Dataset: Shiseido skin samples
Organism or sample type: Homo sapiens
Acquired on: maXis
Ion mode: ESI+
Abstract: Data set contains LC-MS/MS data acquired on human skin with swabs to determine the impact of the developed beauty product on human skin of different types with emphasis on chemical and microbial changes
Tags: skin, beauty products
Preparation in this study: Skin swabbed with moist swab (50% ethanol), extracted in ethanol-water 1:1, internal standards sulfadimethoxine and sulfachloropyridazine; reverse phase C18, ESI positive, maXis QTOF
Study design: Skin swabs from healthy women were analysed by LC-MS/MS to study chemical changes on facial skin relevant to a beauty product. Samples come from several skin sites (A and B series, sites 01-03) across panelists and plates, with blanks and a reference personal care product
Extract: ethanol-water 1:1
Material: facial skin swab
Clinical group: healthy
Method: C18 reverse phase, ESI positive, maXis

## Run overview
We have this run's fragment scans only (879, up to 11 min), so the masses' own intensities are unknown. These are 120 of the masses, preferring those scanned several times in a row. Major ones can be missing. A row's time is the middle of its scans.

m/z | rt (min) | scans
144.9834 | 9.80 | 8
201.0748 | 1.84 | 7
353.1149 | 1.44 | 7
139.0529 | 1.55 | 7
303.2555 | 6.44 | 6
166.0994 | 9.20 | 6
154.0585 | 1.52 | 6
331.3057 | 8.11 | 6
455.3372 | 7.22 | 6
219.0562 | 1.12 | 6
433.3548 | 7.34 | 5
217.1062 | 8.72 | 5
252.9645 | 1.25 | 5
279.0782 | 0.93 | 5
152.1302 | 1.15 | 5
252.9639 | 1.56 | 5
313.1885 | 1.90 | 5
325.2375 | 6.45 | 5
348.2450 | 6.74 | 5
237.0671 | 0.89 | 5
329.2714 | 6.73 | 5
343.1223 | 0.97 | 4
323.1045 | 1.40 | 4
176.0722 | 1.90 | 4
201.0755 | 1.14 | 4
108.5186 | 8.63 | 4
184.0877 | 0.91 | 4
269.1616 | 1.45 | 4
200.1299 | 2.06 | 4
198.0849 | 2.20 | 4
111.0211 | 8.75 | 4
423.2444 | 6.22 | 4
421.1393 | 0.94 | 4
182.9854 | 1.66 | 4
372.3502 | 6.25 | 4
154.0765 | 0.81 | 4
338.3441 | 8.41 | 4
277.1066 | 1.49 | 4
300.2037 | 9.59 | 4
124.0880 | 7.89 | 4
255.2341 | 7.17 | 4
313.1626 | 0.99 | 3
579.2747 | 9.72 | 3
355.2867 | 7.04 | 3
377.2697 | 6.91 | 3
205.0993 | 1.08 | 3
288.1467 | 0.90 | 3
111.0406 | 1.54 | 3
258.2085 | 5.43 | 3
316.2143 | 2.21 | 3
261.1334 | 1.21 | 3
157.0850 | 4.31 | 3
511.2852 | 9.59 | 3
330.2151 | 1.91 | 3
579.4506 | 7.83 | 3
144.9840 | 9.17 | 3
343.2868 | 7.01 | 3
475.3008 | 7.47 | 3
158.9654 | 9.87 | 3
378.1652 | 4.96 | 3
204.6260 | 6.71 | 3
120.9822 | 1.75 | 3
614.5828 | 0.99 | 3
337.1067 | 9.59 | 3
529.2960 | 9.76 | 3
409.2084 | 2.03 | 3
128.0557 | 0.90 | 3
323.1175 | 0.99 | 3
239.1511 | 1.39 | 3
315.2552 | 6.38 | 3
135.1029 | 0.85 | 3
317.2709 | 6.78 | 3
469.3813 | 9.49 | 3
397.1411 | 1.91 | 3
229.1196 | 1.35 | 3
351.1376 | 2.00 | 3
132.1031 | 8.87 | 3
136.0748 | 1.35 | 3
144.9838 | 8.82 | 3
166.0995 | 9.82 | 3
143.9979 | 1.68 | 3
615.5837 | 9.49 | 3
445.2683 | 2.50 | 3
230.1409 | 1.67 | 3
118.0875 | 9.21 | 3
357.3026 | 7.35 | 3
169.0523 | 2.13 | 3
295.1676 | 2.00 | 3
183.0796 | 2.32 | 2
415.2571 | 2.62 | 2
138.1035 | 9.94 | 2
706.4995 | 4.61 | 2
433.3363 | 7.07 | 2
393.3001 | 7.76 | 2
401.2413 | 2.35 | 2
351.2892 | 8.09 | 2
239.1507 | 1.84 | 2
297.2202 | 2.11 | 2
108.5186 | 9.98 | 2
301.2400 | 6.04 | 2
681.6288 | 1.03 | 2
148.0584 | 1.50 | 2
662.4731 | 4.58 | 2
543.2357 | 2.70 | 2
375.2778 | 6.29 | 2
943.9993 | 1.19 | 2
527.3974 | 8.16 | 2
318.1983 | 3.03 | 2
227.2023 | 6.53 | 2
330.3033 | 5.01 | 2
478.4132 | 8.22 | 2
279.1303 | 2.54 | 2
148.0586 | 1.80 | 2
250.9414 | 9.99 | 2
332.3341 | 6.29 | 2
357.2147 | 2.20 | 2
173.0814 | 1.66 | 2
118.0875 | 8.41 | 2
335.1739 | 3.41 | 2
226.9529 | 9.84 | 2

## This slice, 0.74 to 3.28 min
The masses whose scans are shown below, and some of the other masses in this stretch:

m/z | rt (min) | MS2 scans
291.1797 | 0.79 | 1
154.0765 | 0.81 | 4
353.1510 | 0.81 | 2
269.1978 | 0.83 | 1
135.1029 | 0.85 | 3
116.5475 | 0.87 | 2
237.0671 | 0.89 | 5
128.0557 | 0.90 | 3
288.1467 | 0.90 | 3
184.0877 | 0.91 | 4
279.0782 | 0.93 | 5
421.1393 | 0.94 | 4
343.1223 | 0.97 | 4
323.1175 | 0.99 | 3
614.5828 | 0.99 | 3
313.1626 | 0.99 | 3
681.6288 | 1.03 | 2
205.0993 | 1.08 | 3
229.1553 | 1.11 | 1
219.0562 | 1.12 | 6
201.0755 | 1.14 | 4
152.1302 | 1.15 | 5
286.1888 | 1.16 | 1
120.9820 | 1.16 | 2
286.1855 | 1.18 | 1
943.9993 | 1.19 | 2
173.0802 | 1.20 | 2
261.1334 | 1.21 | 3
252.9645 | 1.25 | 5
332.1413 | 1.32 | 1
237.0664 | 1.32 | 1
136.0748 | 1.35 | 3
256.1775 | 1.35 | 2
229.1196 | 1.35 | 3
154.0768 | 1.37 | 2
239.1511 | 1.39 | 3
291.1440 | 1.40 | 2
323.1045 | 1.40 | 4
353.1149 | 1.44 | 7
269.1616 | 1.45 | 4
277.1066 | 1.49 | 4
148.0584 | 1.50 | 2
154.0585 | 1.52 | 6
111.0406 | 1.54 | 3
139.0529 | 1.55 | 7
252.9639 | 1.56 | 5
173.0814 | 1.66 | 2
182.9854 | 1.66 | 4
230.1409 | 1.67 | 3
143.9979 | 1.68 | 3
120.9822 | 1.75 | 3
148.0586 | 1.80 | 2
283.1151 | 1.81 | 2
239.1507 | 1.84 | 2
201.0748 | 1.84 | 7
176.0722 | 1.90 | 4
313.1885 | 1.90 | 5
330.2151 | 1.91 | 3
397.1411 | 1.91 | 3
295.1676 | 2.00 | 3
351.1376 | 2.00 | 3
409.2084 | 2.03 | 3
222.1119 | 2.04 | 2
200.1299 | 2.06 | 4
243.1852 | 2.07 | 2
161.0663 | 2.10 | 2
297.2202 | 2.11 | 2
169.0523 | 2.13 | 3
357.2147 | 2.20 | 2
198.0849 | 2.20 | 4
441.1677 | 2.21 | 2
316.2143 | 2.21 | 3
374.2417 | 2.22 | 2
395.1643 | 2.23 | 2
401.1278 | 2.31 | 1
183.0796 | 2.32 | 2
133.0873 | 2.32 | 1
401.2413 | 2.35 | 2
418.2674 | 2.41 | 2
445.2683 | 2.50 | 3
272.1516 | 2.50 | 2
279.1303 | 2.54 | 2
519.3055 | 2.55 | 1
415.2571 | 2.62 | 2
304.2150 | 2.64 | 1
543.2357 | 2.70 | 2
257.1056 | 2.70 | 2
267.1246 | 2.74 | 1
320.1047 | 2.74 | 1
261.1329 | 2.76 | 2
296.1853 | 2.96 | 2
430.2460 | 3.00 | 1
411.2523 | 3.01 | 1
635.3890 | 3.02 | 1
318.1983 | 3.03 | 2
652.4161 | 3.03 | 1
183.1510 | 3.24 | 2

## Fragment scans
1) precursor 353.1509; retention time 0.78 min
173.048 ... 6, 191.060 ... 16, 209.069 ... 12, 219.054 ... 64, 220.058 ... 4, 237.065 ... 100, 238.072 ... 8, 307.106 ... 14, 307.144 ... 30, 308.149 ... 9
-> Tentative composition C20H21N2O4+. (p = 0.71).
Annotated peaks: 191.060 C13H7N2+; 237.065 C14H9N2O2+; 307.106 C18H15N2O3+ (loss of C2H6O); 307.144 C19H19N2O2+ (loss of CH2O2)

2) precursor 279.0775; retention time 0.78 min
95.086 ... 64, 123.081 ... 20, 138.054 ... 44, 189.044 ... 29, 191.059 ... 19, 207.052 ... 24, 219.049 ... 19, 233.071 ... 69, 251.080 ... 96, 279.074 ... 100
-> Tentative composition C16H11N2O3+. This scan alone may not settle the call.

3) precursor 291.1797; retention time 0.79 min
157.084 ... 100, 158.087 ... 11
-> Tentative composition C12H28NaO6+. This scan alone may not settle the call. (p = 0.85).
Annotated peaks: 157.084 C6H14NaO3+

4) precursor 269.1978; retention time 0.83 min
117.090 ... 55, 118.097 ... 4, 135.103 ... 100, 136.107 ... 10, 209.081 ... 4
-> Ion formula C12H29O6+; adduct and structure open. (p = 0.99).
Annotated peaks: 117.090 C6H13O2+; 135.103 C6H15O3+

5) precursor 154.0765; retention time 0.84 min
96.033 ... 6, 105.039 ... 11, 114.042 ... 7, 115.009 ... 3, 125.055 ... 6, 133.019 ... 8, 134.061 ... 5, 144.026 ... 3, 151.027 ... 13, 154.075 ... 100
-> Unknown.

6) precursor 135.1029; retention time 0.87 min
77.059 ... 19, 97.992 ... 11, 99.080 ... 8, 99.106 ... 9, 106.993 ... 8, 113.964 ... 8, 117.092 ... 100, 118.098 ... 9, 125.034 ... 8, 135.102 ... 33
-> Ion C6H15O3+, likely [M+H]+ of C6H14O3; structure open. (p = 0.92). Likely class: Organooxygen compounds. This scan alone may not settle the call.
Annotated peaks: 77.059 C3H9O2+ (loss of C3H6O); 99.080 C6H11O+ (loss of 2 H2O); 117.092 C6H13O2+ (loss of H2O); 135.102 C6H15O3+ precursor

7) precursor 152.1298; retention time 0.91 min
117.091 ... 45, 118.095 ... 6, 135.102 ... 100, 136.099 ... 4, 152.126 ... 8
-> Ion C6H18NO3+, likely [M+NH4]+ of C6H14O3; structure open. (p = 0.80).
Annotated peaks: 117.091 C6H13O2+ (loss of H2O + NH3); 135.102 C6H15O3+ (loss of NH3); 152.126 C6H18NO3+ precursor
Chance of each structure for C6H14O3 [M+NH4]+: 1,1'-oxydi-2-propanol, CC(O)COCC(C)O, p=0.17; poly(propylene glycol) macromolecule, CC(O)COC(C)CO, p=0.12; 3-(3-hydroxypropoxy)propan-1-ol, OCCCOCCCO, p=0.07; not listed, p=0.64

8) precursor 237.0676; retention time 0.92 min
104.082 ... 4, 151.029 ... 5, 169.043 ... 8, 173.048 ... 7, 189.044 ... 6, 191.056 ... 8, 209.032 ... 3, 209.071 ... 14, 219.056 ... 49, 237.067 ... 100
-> Ion C14H9N2O2+, likely [M+H]+ of C14H8N2O2; structure open. This scan alone may not settle the call. (p = 0.83).
Annotated peaks: 209.071 C13H9N2O+ (loss of CO); 237.067 C14H9N2O2+ precursor
Chance of each structure for C14H8N2O2 [M+H]+: O=c1[nH]c2cc3c4c(cccc4c2[nH]c1=O)C=C3, p=0.22; O=c1ccc2nc(O)cc3c4ccccc4n1c23, p=0.09; O=c1cccc(C#CC#Cc2cccc(=O)[nH]2)[nH]1, p=0.07; not listed, p=0.62

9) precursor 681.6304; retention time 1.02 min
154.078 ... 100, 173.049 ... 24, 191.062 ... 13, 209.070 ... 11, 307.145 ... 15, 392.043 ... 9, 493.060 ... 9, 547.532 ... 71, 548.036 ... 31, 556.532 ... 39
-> Candidate ion formulas, none certain: C45H81N2O2+ 0.12.

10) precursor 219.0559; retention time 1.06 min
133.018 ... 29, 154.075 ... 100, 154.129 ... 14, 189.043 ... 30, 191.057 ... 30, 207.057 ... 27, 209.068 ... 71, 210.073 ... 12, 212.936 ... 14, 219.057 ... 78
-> Probably not a sample metabolite as such: calcium adduct ion, CaC7H15O5+. This scan alone may not settle the call. (p = 0.85)

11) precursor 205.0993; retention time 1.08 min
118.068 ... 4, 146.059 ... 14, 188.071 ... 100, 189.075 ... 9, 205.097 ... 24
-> Likely Tryptophan, NC(Cc1c[nH]c2ccccc12)C(=O)O (C11H12N2O2, [M+H]+). This scan alone may not settle the call. (p = 0.70).
Annotated peaks: 146.059 C9H8NO+ (loss of C2H5NO); 188.071 C11H10NO2+ (loss of NH3); 205.097 C11H13N2O2+ precursor
Chance of each structure for C11H12N2O2 [M+H]+: Tryptophan, NC(Cc1c[nH]c2ccccc12)C(=O)O, p=0.70; not listed, p=0.30

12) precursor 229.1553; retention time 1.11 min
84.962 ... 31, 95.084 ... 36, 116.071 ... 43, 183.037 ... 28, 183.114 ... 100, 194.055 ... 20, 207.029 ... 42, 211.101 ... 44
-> Ion C11H21N2O3+, likely [M+H]+ of C11H20N2O3; structure open. (p = 0.92). Likely class: Carboxylic acids and derivatives. This scan alone may not settle the call.
Annotated peaks: 95.084 C7H11+; 116.071 C5H10NO2+; 183.114 C9H15N2O2+ (loss of C2H6O)

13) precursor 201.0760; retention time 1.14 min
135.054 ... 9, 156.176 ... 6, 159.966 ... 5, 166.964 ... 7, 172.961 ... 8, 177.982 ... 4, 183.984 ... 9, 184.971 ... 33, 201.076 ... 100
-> Reads as inorganic or metal-containing ion. This scan alone may not settle the call. (p = 0.78)

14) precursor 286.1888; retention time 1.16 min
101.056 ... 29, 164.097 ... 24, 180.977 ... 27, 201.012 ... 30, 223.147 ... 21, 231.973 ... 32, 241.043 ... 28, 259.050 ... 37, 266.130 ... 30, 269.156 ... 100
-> Tentative composition C11H28NO7+. This scan alone may not settle the call. Much of the strong signal is not assigned to this ion.

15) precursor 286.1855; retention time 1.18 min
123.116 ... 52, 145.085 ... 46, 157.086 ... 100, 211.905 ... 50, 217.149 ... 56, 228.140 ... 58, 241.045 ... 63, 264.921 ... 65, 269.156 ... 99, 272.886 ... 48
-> Ion formula C11H28NO7+; adduct and structure open. This scan alone may not settle the call. Much of the strong signal is not assigned to this ion.

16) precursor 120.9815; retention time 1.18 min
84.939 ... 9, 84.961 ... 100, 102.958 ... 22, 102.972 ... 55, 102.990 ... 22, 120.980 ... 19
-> Losses from the precursor: H2O to 102.972, 2 H2O to 84.961.

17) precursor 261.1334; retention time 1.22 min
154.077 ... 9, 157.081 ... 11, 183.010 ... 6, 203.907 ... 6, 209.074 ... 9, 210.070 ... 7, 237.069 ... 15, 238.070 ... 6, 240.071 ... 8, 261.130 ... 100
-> Tentative composition C10H22NaO6+. This ion alone may not settle the call.

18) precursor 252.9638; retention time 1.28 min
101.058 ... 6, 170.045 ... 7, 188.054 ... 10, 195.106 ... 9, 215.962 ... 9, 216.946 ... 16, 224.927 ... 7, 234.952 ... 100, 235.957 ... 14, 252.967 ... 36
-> Reads as inorganic or metal-containing ion. (p = 0.80)

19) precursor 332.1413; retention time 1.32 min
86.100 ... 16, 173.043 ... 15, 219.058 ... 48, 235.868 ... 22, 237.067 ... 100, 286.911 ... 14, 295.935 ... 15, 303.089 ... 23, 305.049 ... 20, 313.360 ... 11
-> Candidate ion formulas, none certain: C17H22N3O2S+ 0.09.

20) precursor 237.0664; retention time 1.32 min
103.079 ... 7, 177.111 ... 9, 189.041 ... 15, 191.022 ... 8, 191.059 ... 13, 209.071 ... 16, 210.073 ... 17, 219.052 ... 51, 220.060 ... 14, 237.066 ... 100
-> Tentative composition C14H9N2O2+. This scan alone may not settle the call.

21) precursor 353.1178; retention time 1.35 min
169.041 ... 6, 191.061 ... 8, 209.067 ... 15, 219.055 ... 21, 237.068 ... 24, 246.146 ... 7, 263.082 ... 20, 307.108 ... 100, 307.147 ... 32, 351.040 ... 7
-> Tentative composition C19H17N2O5+. This scan alone may not settle the call. (p = 0.72).
Annotated peaks: 191.061 C13H7N2+; 237.068 C14H9N2O2+; 263.082 C16H11N2O2+ (loss of C3H6O3); 307.108 C18H15N2O3+ (loss of CH2O2)

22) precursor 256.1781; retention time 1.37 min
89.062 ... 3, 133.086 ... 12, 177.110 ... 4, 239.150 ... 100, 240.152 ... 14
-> Likely pentaethylene glycol, OCCOCCOCCOCCOCCO (C10H22O6, [M+NH4]+). This scan alone may not settle the call. (p = 0.80).
Annotated peaks: 133.086 C6H13O3+ (piece *CCOCCOCCO); 177.110 C8H17O4+ (piece *CCOCCOCCOCCO); 239.150 C10H23O6+ (loss of NH3)
Chance of each structure for C10H22O6 [M+NH4]+: pentaethylene glycol, OCCOCCOCCOCCOCCO, p=0.80; not listed, p=0.20

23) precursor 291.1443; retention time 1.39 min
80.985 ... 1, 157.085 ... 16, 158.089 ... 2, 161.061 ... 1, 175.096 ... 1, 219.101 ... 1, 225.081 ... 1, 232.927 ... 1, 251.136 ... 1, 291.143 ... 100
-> Ion C11H24NaO7+, likely [M+Na]+ of C11H24O7; structure open. This ion alone may not settle the call. (p = 0.76).
Annotated peaks: 175.096 C8H15O4+; 291.143 C11H24NaO7+ precursor

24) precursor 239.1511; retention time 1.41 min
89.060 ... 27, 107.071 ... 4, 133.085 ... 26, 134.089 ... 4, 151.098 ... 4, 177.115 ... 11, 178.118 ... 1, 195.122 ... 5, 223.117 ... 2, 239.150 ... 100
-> Elutes with scan 22, and the two masses fit one molecule, C10H22O6, as [M+NH4]+ there and [M+H]+ here. Best structure, with high confidence: pentaethylene glycol, OCCOCCOCCOCCOCCO (C10H22O6, [M+H]+). (p = 0.92). Likely class: Organooxygen compounds.
Annotated peaks: 89.060 C4H9O2+ (piece *CCOCCO); 107.071 C4H11O3+ (piece *OCCOCCO); 133.085 C6H13O3+ (piece *CCOCCOCCO); 151.098 C6H15O4+ (piece *OCCOCCOCCO); 195.122 C8H19O5+ (loss of C2H4O); 223.117 C9H19O6+ (loss of CH4); 239.150 C10H23O6+ precursor
Chance of each structure for C10H22O6 [M+H]+: pentaethylene glycol, OCCOCCOCCOCCOCCO, p=0.92; not listed, p=0.08

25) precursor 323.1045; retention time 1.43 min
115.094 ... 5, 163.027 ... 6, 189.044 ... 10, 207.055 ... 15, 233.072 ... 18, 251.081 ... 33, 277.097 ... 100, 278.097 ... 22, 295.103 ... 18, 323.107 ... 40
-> Tentative composition C18H15N2O4+. This scan alone may not settle the call. (p = 0.72).
Annotated peaks: 207.055 C13H7N2O+; 233.072 C15H9N2O+ (loss of C3H6O3); 251.081 C15H11N2O2+ (loss of C3H4O2); 277.097 C17H13N2O2+ (loss of CH2O2); 323.107 C18H15N2O4+ precursor
Chance of each structure for C18H14N2O4 [M+H]+: CC(C(=O)O)N1C(=O)c2ccccc2N2C(=O)c3ccccc3C21 (in silico), p=0.12; not listed, p=0.88

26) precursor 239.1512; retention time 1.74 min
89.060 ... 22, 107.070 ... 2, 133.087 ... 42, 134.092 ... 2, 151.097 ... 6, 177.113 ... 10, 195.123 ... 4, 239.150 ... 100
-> Best structure, with high confidence: pentaethylene glycol, OCCOCCOCCOCCOCCO (C10H22O6, [M+H]+). (p = 0.93). Likely class: Organooxygen compounds.
Annotated peaks: 89.060 C4H9O2+ (piece *CCOCCO); 133.087 C6H13O3+ (piece *CCOCCOCCO); 151.097 C6H15O4+ (piece *OCCOCCOCCO); 177.113 C8H17O4+ (piece *CCOCCOCCOCCO); 195.123 C8H19O5+ (loss of C2H4O); 239.150 C10H23O6+ precursor
Chance of each structure for C10H22O6 [M+H]+: pentaethylene glycol, OCCOCCOCCOCCOCCO, p=0.93; not listed, p=0.07

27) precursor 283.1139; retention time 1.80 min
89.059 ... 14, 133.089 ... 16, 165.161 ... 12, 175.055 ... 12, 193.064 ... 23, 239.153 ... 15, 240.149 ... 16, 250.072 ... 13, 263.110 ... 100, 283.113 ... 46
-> Appears at about the same time as scan 26, and together they fit one molecule, C10H22O6, as [M+H]+ there and [M+2Na-H]+ here. Without that clue: Fragments with one fitting formula: 89.059 C4H9O2+.

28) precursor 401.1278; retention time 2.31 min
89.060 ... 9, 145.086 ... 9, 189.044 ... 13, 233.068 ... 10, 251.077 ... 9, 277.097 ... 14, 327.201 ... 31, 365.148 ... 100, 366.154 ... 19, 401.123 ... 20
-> Losses from the precursor: HCl to 365.148. Fragments with one fitting formula: 89.060 C4H9O2+.

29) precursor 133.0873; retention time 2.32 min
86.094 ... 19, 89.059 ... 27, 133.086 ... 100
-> Tentative composition C6H13O3+. This scan alone may not settle the call. (p = 0.87).
Annotated peaks: 89.059 C4H9O2+ (loss of C2H4O); 133.086 C6H13O3+ precursor
Chance of each structure for C6H12O3 [M+H]+: Paraldehyde, CC1OC(C)OC(C)O1, p=0.35; not listed, p=0.65

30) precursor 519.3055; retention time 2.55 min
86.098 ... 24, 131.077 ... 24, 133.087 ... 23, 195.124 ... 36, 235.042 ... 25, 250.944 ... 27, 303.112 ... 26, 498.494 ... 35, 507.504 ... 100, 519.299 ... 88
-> Fragments with one fitting formula: 86.098 C5H12N+. Possible markers: 86.098 (leucine or isoleucine immonium).

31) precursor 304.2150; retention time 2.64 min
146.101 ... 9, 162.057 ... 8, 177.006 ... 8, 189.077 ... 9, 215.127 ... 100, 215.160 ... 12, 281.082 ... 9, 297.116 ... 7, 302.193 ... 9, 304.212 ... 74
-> Ion C15H30NO5+, likely [M]+ of C15H30NO5; structure open. This scan alone may not settle the call. (p = 0.71).
Annotated peaks: 189.077 C8H13O5+; 215.127 C11H19O4+ (loss of C4H11NO); 304.212 C15H30NO5+ precursor
Chance of each structure for C15H30NO5 [M]+: C[N+](C)(CCO)CCOC(=O)CCCCCCCC(=O)O (in silico), p=0.11; not listed, p=0.89

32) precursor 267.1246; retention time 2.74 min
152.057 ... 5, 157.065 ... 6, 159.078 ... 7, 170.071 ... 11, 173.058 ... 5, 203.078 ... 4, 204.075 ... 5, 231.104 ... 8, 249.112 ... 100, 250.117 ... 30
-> Tentative composition C14H19O5+. This scan alone may not settle the call. (p = 0.79).
Annotated peaks: 157.065 C11H9O+; 231.104 C14H15O3+ (loss of 2 H2O); 249.112 C14H17O4+ (loss of H2O)

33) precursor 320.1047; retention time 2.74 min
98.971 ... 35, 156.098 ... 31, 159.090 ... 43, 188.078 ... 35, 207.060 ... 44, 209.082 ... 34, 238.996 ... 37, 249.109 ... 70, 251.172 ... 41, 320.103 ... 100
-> Formula C16H15F2N3S ([M+H]+), rings plus double bonds: 10. No structure assigned.
Annotated peaks: 98.971 C4FS+; 159.090 C10H11N2+; 207.060 C15H8F+; 209.082 C12H14FS+; 320.103 C16H16F2N3S+ precursor

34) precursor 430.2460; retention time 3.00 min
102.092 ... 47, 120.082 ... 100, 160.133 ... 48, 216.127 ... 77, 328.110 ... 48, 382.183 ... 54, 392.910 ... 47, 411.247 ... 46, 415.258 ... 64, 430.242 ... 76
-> Tentative composition C21H36NO8+. This scan alone may not settle the call. Much of the strong signal is not assigned to this ion.

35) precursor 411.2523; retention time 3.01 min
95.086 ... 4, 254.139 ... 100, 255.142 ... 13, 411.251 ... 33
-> Ion C21H35N2O6+, likely [M+H]+ of C21H34N2O6; structure open. (p = 0.98). Likely class: Carboxylic acids and derivatives.
Annotated peaks: 254.139 C13H20NO4+; 411.251 C21H35N2O6+ precursor
Chance of each structure for C21H34N2O6 [M+H]+: O=C(CCCC(=O)NCC1CCC(C(=O)O)CC1)NCC1CCC(C(=O)O)CC1 (in silico), p=0.15; not listed, p=0.85

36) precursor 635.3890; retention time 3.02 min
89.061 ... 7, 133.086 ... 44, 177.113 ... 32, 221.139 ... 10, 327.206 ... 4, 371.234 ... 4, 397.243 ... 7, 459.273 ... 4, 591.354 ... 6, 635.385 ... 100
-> Ion formula C28H59O15+; adduct and structure open. (p = 0.99). Likely class: Organooxygen compounds.
Annotated peaks: 89.061 C4H9O2+; 133.086 C6H13O3+; 177.113 C8H17O4+; 221.139 C10H21O5+; 327.206 C14H31O8+; 397.243 C18H37O9+; 591.354 C26H55O14+ (loss of C2H4O); 635.385 C28H59O15+ precursor

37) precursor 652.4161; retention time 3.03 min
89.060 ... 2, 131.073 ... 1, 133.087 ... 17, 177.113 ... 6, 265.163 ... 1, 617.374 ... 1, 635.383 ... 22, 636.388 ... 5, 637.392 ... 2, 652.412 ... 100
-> Likely HO-PEG14-OH, OCCOCCOCCOCCOCCOCCOCCOCCOCCOCCOCCOCCOCCOCCO (C28H58O15, [M+NH4]+). (p = 0.79). Likely class: Organooxygen compounds.
Annotated peaks: 89.060 C4H9O2+ (piece *CCOCCO); 133.087 C6H13O3+ (piece *CCOCCOCCO); 177.113 C8H17O4+ (piece *CCOCCOCCOCCO); 265.163 C12H25O6+ (piece *CCOCCOCCOCCOCCOCCO); 617.374 C28H57O14+ (loss of H2O + NH3); 635.383 C28H59O15+ (loss of NH3); 652.412 C28H62NO15+ precursor
Chance of each structure for C28H58O15 [M+NH4]+: HO-PEG14-OH, OCCOCCOCCOCCOCCOCCOCCOCCOCCOCCOCCOCCOCCOCCO, p=0.79; not listed, p=0.21

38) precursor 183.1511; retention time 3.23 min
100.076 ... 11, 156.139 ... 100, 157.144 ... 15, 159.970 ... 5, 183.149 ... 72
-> Ion C10H19N2O+, likely [M+H]+ of C10H18N2O; structure open. (p = 0.97).
Annotated peaks: 100.076 C5H10NO+ (loss of C5H9N); 156.139 C9H18NO+ (loss of HCN); 183.149 C10H19N2O+ precursor

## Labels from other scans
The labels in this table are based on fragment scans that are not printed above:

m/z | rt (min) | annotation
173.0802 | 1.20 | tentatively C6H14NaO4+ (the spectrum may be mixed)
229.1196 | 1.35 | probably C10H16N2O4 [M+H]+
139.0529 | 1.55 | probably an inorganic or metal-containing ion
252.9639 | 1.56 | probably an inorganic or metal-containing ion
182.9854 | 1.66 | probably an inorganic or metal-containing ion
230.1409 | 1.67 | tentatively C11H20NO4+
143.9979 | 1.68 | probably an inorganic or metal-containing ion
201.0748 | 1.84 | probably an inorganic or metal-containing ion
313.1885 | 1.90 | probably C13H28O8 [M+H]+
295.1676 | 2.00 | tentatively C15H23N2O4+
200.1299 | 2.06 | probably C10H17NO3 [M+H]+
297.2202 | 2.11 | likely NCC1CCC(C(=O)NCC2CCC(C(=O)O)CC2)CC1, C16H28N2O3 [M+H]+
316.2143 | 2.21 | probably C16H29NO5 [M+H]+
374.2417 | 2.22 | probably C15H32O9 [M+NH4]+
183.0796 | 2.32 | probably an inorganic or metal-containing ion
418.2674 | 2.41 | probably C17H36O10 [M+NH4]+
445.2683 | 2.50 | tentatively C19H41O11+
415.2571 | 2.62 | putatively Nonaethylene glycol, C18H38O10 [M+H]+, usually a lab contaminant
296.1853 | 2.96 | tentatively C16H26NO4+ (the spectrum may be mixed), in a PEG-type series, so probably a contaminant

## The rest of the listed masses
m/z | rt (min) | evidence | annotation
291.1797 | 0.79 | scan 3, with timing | probably [2M+Na]+ of the molecule that gives 135.1029 (C6H14O3)
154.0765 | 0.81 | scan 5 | not assigned
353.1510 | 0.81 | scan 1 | tentatively C20H21N2O4+
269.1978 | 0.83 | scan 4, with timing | probably [2M+H]+ of the molecule that gives 135.1029 (C6H14O3)
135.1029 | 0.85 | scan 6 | probably C6H14O3 [M+H]+
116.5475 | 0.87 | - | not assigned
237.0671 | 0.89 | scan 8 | probably C14H8N2O2 [M+H]+
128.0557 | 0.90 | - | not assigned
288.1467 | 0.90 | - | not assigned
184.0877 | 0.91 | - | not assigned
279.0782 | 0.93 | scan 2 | tentatively C16H11N2O3+
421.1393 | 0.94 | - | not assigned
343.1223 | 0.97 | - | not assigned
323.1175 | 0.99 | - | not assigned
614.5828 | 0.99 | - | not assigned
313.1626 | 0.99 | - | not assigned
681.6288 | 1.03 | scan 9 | not assigned
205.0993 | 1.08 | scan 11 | likely Tryptophan, C11H12N2O2 [M+H]+
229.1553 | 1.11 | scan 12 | probably C11H20N2O3 [M+H]+
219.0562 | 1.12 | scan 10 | probably a calcium adduct ion
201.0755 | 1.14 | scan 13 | probably an inorganic or metal-containing ion
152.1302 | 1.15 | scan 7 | probably C6H14O3 [M+NH4]+
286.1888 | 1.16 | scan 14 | tentatively C11H28NO7+ (the spectrum may be mixed)
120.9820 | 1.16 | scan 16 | not assigned
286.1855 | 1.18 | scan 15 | probably C11H28NO7+ (the spectrum may be mixed)
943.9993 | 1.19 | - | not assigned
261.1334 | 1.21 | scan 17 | tentatively C10H22NaO6+
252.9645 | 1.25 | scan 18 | probably an inorganic or metal-containing ion
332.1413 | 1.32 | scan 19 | not assigned
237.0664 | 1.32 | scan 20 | tentatively C14H9N2O2+
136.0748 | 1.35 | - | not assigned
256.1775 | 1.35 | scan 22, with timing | probably [M+NH4]+ of the molecule that gives 239.1511 (pentaethylene glycol), usually a lab contaminant
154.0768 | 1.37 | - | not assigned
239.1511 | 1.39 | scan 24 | pentaethylene glycol, C10H22O6 [M+H]+, usually a lab contaminant
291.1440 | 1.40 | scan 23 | probably C11H24O7 [M+Na]+
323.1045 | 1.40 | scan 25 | tentatively C18H15N2O4+
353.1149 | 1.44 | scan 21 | tentatively C19H17N2O5+
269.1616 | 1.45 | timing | probably [M+H]+ of the molecule that gives 291.1440 (C11H24O7)
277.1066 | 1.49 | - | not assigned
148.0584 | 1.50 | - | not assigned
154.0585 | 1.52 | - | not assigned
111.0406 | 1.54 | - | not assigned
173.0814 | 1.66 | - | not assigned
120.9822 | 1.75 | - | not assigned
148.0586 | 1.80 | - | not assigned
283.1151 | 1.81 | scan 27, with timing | probably [M+2Na-H]+ of the molecule that gives 239.1507 (pentaethylene glycol), usually a lab contaminant
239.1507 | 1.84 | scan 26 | pentaethylene glycol, C10H22O6 [M+H]+, usually a lab contaminant
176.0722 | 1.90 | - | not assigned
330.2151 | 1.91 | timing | probably [M+NH4]+ of the molecule that gives 313.1885 (C13H28O8)
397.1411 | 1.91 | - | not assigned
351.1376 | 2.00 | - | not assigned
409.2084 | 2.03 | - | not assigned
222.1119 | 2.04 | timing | probably [M+Na]+ of the molecule that gives 200.1299 (C10H17NO3)
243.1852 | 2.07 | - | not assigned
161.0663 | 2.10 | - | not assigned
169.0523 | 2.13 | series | probably a PEG-type polymer or detergent, in a series with steps of C2H4O
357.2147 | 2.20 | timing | probably [M+H]+ of the molecule that gives 374.2417 (C15H32O9)
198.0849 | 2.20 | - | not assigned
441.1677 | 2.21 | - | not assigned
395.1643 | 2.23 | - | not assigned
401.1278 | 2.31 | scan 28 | not assigned
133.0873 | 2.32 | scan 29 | tentatively C6H13O3+
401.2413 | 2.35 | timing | probably [M+H]+ of the molecule that gives 418.2674 (C17H36O10)
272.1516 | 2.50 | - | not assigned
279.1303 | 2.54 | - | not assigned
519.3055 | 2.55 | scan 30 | not assigned
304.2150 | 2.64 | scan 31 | probably C15H30NO5 [M]+
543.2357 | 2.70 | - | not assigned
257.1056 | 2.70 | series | probably a PEG-type polymer or detergent, in a series with steps of C2H4O
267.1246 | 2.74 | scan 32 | tentatively C14H19O5+
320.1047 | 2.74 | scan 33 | probably C16H15F2N3S [M+H]+
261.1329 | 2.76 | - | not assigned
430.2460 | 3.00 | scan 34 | tentatively C21H36NO8+ (the spectrum may be mixed)
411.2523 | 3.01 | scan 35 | probably C21H34N2O6 [M+H]+
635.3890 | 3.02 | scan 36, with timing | probably [M+H]+ of the molecule that gives 652.4161 (likely HO-PEG14-OH), usually a lab contaminant
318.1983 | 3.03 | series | probably a PEG-type polymer or detergent, in a series with steps of C2H4O
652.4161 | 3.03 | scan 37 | likely HO-PEG14-OH, C28H58O15 [M+NH4]+, usually a lab contaminant
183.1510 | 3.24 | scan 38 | probably C10H18N2O [M+H]+

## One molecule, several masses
- At 0.85 min, 3 masses probably come from one molecule, C6H14O3: 135.1029 [M+H]+, 269.1978 [2M+H]+ and 291.1797 [2M+Na]+.
- At 1.39 min, 2 masses probably come from one molecule, pentaethylene glycol (C10H22O6), usually a lab contaminant: 239.1511 [M+H]+ and 256.1775 [M+NH4]+.
- At 1.40 min, 2 masses probably come from one molecule, C11H24O7: 291.1440 [M+Na]+ and 269.1616 [M+H]+.
- At 1.84 min, 2 masses probably come from one molecule, pentaethylene glycol (C10H22O6), usually a lab contaminant: 239.1507 [M+H]+ and 283.1151 [M+2Na-H]+.
- At 1.90 min, 2 masses probably come from one molecule, C13H28O8: 313.1885 [M+H]+ and 330.2151 [M+NH4]+.
- At 2.06 min, 2 masses probably come from one molecule, C10H17NO3: 200.1299 [M+H]+ and 222.1119 [M+Na]+.
- At 2.22 min, 2 masses probably come from one molecule, C15H32O9: 374.2417 [M+NH4]+ and 357.2147 [M+H]+.
- At 2.41 min, 2 masses probably come from one molecule, C17H36O10: 418.2674 [M+NH4]+ and 401.2413 [M+H]+.
- At 3.03 min, 2 masses probably come from one molecule, likely HO-PEG14-OH (C28H58O15), usually a lab contaminant: 652.4161 [M+NH4]+ and 635.3890 [M+H]+.